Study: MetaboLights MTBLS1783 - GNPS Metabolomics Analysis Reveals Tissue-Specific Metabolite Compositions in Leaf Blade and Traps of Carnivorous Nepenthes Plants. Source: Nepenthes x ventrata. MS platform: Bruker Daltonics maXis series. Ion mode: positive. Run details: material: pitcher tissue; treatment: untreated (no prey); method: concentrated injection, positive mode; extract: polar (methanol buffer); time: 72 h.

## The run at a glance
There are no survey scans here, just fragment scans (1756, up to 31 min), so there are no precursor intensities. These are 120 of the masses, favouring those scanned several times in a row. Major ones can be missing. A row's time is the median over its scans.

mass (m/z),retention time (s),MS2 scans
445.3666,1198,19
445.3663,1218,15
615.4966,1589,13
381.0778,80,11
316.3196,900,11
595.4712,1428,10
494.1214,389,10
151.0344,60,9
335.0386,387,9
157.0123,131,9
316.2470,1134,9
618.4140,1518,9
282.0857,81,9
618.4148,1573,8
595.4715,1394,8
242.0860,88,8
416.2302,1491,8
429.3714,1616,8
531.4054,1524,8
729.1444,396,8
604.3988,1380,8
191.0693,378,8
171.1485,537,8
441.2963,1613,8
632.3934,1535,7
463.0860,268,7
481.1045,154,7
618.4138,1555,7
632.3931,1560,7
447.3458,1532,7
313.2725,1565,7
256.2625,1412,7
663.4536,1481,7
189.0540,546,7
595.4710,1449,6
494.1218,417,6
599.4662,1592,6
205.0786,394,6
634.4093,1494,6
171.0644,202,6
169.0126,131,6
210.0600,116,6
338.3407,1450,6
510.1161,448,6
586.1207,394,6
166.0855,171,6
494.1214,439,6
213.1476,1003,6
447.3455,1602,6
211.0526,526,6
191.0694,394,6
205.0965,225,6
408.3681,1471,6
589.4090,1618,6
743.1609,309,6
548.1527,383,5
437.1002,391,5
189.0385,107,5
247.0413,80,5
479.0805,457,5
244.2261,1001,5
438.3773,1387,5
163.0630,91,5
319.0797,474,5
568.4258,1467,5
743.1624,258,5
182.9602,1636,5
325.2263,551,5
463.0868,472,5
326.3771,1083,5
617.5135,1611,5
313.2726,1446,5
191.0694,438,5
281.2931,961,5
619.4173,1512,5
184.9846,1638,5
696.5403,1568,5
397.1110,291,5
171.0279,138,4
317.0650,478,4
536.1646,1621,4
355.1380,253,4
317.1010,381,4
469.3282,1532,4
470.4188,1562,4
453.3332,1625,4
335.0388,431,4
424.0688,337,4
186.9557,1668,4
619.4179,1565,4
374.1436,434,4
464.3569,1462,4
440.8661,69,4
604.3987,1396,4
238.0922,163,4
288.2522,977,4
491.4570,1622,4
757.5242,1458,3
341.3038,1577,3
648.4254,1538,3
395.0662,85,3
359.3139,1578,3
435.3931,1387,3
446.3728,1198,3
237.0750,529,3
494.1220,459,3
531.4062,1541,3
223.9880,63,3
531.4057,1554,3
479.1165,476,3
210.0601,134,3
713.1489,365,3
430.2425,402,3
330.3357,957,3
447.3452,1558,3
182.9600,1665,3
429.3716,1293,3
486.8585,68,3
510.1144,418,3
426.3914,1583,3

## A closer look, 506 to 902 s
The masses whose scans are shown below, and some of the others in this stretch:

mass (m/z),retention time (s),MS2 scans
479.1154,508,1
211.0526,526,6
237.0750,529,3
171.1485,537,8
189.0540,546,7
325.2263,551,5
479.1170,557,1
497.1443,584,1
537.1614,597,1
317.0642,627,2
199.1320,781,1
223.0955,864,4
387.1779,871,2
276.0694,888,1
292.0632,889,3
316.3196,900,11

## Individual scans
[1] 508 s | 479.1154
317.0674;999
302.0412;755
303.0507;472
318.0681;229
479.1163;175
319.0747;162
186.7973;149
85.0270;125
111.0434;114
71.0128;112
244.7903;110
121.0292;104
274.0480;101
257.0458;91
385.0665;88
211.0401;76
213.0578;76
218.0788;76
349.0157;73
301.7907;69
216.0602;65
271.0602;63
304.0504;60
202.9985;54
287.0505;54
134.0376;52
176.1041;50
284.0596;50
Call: The ion is C22H23O12+.

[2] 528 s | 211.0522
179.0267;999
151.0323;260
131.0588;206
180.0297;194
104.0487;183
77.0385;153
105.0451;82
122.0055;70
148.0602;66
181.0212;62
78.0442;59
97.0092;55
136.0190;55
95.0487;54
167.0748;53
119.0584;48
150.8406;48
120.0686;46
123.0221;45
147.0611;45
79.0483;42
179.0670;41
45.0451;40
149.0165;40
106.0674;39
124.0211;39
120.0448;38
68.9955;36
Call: Likely formula C9H10N2O2S ([M+H]+, ion C9H11N2O2S+). Confidence 0.93.
Assigned peaks: 179.0267 C8H7N2OS+ loss of CH4O; 151.0323 C7H7N2S+ loss of C2H4O2; 149.0165 C7H5N2S+ loss of C2H6O2; 123.0221 C2H7N2O2S+ loss of C7H4; 122.0055 C6H4NS+ loss of C3H7NO2; 105.0451 C6H5N2+ loss of C3H6O2S; 104.0487 C7H6N+ loss of C2H5NO2S; 95.0487 C6H7O+ loss of C3H4N2OS; 77.0385 C6H5+ loss of C3H6N2O2S

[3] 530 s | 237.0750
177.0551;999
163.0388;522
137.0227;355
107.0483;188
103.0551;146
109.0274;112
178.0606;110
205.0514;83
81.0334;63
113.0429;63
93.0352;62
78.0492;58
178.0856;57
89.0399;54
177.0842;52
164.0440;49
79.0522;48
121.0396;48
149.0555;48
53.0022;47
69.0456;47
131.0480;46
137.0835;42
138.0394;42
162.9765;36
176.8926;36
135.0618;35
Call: Tentative composition C12H13O5+. A better scan would help confirm this. Confidence 0.84.
Assigned peaks: 177.0551 C10H9O3+ loss of C2H4O2; 163.0388 C9H7O3+ loss of C3H6O2; 137.0227 C7H5O3+ loss of C5H8O2; 131.0480 C9H7O+ loss of C3H6O4; 109.0274 C6H5O2+ loss of C6H8O3; 107.0483 C7H7O+ loss of C5H6O4; 81.0334 C5H5O+ loss of C7H8O4; 53.0022 C3HO+ loss of C9H12O4

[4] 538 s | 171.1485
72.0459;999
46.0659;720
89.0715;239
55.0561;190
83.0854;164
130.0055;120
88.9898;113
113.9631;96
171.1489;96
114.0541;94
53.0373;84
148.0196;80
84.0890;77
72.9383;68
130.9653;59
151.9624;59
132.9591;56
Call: The ion is C9H19N2O+. A better scan would help confirm this. Some main peaks are unassigned, so the spectrum may be mixed.

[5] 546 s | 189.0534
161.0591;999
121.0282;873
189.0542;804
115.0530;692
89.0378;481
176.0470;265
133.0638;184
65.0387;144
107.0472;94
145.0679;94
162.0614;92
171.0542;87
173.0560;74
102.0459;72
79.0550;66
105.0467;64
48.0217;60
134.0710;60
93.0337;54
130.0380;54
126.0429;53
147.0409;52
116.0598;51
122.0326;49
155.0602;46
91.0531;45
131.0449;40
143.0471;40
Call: Likely formula C11H8O3 ([M+H]+, ion C11H9O3+). A better scan would help confirm this. Confidence 0.76.
Assigned peaks: 189.0542 precursor; 176.0470 C10H8O3+•; 161.0591 C10H9O2+ loss of CO; 133.0638 C9H9O+ loss of C2O2; 121.0282 C7H5O2+ loss of C4H4O; 93.0337 C6H5O+ loss of C5H4O2; 89.0378 C7H5+ loss of C4H4O3; 65.0387 C5H5+ loss of C6H4O3
Chance of each structure for C11H8O3 [M+H]+: 27% Plumbagin, CC1=CC(=O)c2c(O)cccc2C1=O; 6% Isoplumbagin, CC1=CC(=O)c2cccc(O)c2C1=O; 67% other

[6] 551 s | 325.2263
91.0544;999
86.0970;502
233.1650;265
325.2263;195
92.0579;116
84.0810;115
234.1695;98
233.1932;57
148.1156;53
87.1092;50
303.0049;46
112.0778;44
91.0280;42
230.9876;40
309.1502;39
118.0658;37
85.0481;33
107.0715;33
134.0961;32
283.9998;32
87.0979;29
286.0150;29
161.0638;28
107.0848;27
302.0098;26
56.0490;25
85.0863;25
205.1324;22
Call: The ion is C21H29N2O+. A better scan would help confirm this. Confidence 0.96.
Assigned peaks: 325.2263 precursor; 233.1650 C14H21N2O+ loss of C7H8; 91.0544 C7H7+; 91.0280 C5H3N2+; 86.0970 C5H12N+; 84.0810 C5H10N+

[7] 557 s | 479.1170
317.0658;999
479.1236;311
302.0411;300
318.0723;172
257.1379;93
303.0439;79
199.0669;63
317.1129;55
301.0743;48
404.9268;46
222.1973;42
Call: The ion is C22H23O12+. Confidence 1.00.
Assigned peaks: 318.0723 C16H14O7+•; 317.0658 C16H13O7+ loss of C6H10O5; 302.0411 C15H10O7+•

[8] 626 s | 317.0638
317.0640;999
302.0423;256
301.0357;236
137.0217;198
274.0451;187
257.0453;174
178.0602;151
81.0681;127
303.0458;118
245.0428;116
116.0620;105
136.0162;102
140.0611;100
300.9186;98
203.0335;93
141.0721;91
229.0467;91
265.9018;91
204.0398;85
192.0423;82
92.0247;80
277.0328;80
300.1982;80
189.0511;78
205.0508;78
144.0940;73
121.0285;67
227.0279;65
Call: The ion is C16H13O7+.

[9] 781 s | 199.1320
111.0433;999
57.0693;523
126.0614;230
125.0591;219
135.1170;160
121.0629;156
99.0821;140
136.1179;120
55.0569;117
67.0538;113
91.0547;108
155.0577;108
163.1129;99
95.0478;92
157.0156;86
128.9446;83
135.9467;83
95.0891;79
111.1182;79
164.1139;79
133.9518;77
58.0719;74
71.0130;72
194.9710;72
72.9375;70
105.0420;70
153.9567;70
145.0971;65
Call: The ion is C11H19O3+. Confidence 0.99.
Assigned peaks: 135.1170 C10H15+ loss of CH2O2 + H2O; 125.0591 C7H9O2+ loss of C4H10O; 111.0433 C6H7O2+ loss of C5H12O; 91.0547 C7H7+; 71.0130 C3H3O2+ loss of C8H16O; 67.0538 C5H7+ loss of C6H12O3; 57.0693 C4H9+ loss of C7H10O3

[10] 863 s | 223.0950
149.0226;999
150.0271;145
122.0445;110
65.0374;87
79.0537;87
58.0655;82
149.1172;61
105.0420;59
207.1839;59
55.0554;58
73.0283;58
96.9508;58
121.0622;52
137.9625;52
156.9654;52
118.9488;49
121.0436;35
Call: Tentatively Monobutyl phthalate, CCCCOC(=O)c1ccccc1C(=O)O or a related isomer (C12H14O4, [M+H]+). Confidence 0.60.
Assigned peaks: 149.0226 C8H5O3+ loss of C4H10O; 79.0537 C6H7+ loss of C6H8O4; 73.0283 C3H5O2+ loss of C9H10O2

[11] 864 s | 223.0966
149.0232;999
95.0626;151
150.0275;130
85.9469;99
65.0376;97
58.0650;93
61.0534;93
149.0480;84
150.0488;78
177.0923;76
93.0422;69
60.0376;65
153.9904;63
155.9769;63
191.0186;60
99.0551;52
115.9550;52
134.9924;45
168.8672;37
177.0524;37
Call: Fragments with one fitting formula: 99.0551 C4H7N2O+, 58.0650 C3H8N+. No confident formula. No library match.

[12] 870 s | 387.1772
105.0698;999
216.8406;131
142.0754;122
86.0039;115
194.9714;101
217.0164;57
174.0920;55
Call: Likely formula C22H26O6 ([M+H]+, ion C22H27O6+). A better scan would help confirm this. Confidence 0.77.
Assigned peaks: 105.0698 C8H9+
Chance of each structure for C22H26O6 [M+H]+: 42% Cc1ccc(C2OC3COC(c4ccc(C)cc4)OC3C(C(O)CO)O2)cc1; 6% Cc1ccccc1C1OC2COC(c3ccccc3C)OC2C(C(O)CO)O1; 3% Cc1ccc(C2OCC(C3OC(c4ccc(C)cc4)OC3C(O)CO)O2)cc1; 3% Cc1ccc(C2OCC(C(O)C(O)C3COC(c4ccc(C)cc4)O3)O2)cc1; 46% other

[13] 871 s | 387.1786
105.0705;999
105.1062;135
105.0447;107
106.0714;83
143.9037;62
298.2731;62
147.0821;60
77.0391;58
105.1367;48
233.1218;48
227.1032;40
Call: Likely formula C22H26O6 ([M+H]+, ion C22H27O6+). A better scan would help confirm this. Confidence 0.77.
Assigned peaks: 105.0705 C8H9+; 77.0391 C6H5+
Chance of each structure for C22H26O6 [M+H]+: 42% Cc1ccc(C2OC3COC(c4ccc(C)cc4)OC3C(C(O)CO)O2)cc1; 6% Cc1ccccc1C1OC2COC(c3ccccc3C)OC2C(C(O)CO)O1; 3% Cc1ccc(C2OCC(C3OC(c4ccc(C)cc4)OC3C(O)CO)O2)cc1; 3% Cc1ccc(C2OCC(C(O)C(O)C3COC(c4ccc(C)cc4)O3)O2)cc1; 46% other

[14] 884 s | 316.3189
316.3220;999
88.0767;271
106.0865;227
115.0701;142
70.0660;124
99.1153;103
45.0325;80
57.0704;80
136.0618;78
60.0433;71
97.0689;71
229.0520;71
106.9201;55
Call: The ion is C19H42NO2+. A better scan would help confirm this.

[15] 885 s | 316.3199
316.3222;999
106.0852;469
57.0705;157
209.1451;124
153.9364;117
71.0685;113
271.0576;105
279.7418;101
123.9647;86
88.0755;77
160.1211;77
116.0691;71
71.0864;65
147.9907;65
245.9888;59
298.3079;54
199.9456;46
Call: Likely formula C19H41NO2 ([M+H]+, ion C19H42NO2+).

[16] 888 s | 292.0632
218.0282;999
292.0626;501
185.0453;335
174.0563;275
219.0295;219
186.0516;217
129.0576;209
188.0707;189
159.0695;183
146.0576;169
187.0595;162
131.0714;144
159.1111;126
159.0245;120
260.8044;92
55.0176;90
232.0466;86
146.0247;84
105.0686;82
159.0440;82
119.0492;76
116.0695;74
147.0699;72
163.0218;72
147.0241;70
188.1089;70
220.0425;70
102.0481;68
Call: Tentative composition C14H14NO4S+. A better scan would help confirm this.

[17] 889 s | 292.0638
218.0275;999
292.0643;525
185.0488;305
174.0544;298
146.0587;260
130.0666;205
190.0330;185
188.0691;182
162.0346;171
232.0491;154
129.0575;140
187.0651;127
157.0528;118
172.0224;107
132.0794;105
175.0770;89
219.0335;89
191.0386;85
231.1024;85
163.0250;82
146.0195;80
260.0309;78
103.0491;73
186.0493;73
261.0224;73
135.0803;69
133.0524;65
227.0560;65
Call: Likely formula C14H13NO4S ([M+H]+, ion C14H14NO4S+). A better scan would help confirm this. Confidence 0.76.
Assigned peaks: 292.0643 precursor; 218.0275 C11H8NO2S+ loss of C3H6O2; 174.0544 C10H8NO2+ loss of C4H6O2S; 157.0528 C10H7NO+•; 135.0803 C9H11O+ loss of C5H3NO3S; 129.0575 C9H7N+•
Chance of each structure for C14H13NO4S [M+H]+: 10% COC(=O)CSc1nc2cc3c(cc2cc1C)OCO3; 4% Cc1ccc2occ(C3NC(C(=O)O)CS3)c(=O)c2c1; 86% other

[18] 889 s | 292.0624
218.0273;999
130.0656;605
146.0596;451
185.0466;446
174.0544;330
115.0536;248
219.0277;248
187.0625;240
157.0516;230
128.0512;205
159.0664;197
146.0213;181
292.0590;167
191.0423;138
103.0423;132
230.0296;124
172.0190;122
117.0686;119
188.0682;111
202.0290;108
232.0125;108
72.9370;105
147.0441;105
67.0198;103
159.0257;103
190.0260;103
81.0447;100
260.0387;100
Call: Likely formula C14H13NO4S ([M+H]+, ion C14H14NO4S+). Confidence 0.83.
Assigned peaks: 218.0273 C11H8NO2S+ loss of C3H6O2; 190.0260 C10H6O4+•; 187.0625 C11H9NO2+•; 185.0466 C11H7NO2+•; 174.0544 C10H8NO2+ loss of C4H6O2S; 172.0190 C7H8O3S+•; 159.0257 C10H7S+ loss of C4H7NO4; 157.0516 C10H7NO+•; 147.0441 C9H7O2+ loss of C5H7NO2S; 146.0596 C9H8NO+ loss of C5H6O3S; 130.0656 C9H8N+ loss of C5H6O4S; 115.0536 C9H7+ loss of C5H7NO4S; 103.0423 C7H5N+•
Chance of each structure for C14H13NO4S [M+H]+: 14% COC(=O)CSc1nc2cc3c(cc2cc1C)OCO3; 6% Cc1ccc2occ(C3NC(C(=O)O)CS3)c(=O)c2c1; 80% other

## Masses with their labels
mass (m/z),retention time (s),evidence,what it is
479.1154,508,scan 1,probably C22H23O12+
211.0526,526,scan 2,probably C9H10N2O2S [M+H]+
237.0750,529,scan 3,tentatively C12H13O5+
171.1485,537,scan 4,probably C9H19N2O+ (the spectrum may be mixed)
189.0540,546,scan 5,probably C11H8O3 [M+H]+
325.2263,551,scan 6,probably C21H29N2O+
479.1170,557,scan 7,C22H23O12+
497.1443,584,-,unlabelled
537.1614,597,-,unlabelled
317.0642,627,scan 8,probably C16H13O7+
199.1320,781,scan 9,C11H19O3+
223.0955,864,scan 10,"tentatively Monobutyl phthalate or an isomer, C12H14O4 [M+H]+, usually a lab contaminant"
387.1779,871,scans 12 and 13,probably C22H26O6 [M+H]+
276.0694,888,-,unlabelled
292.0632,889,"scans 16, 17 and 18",probably C14H13NO4S [M+H]+
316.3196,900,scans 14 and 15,probably C19H41NO2 [M+H]+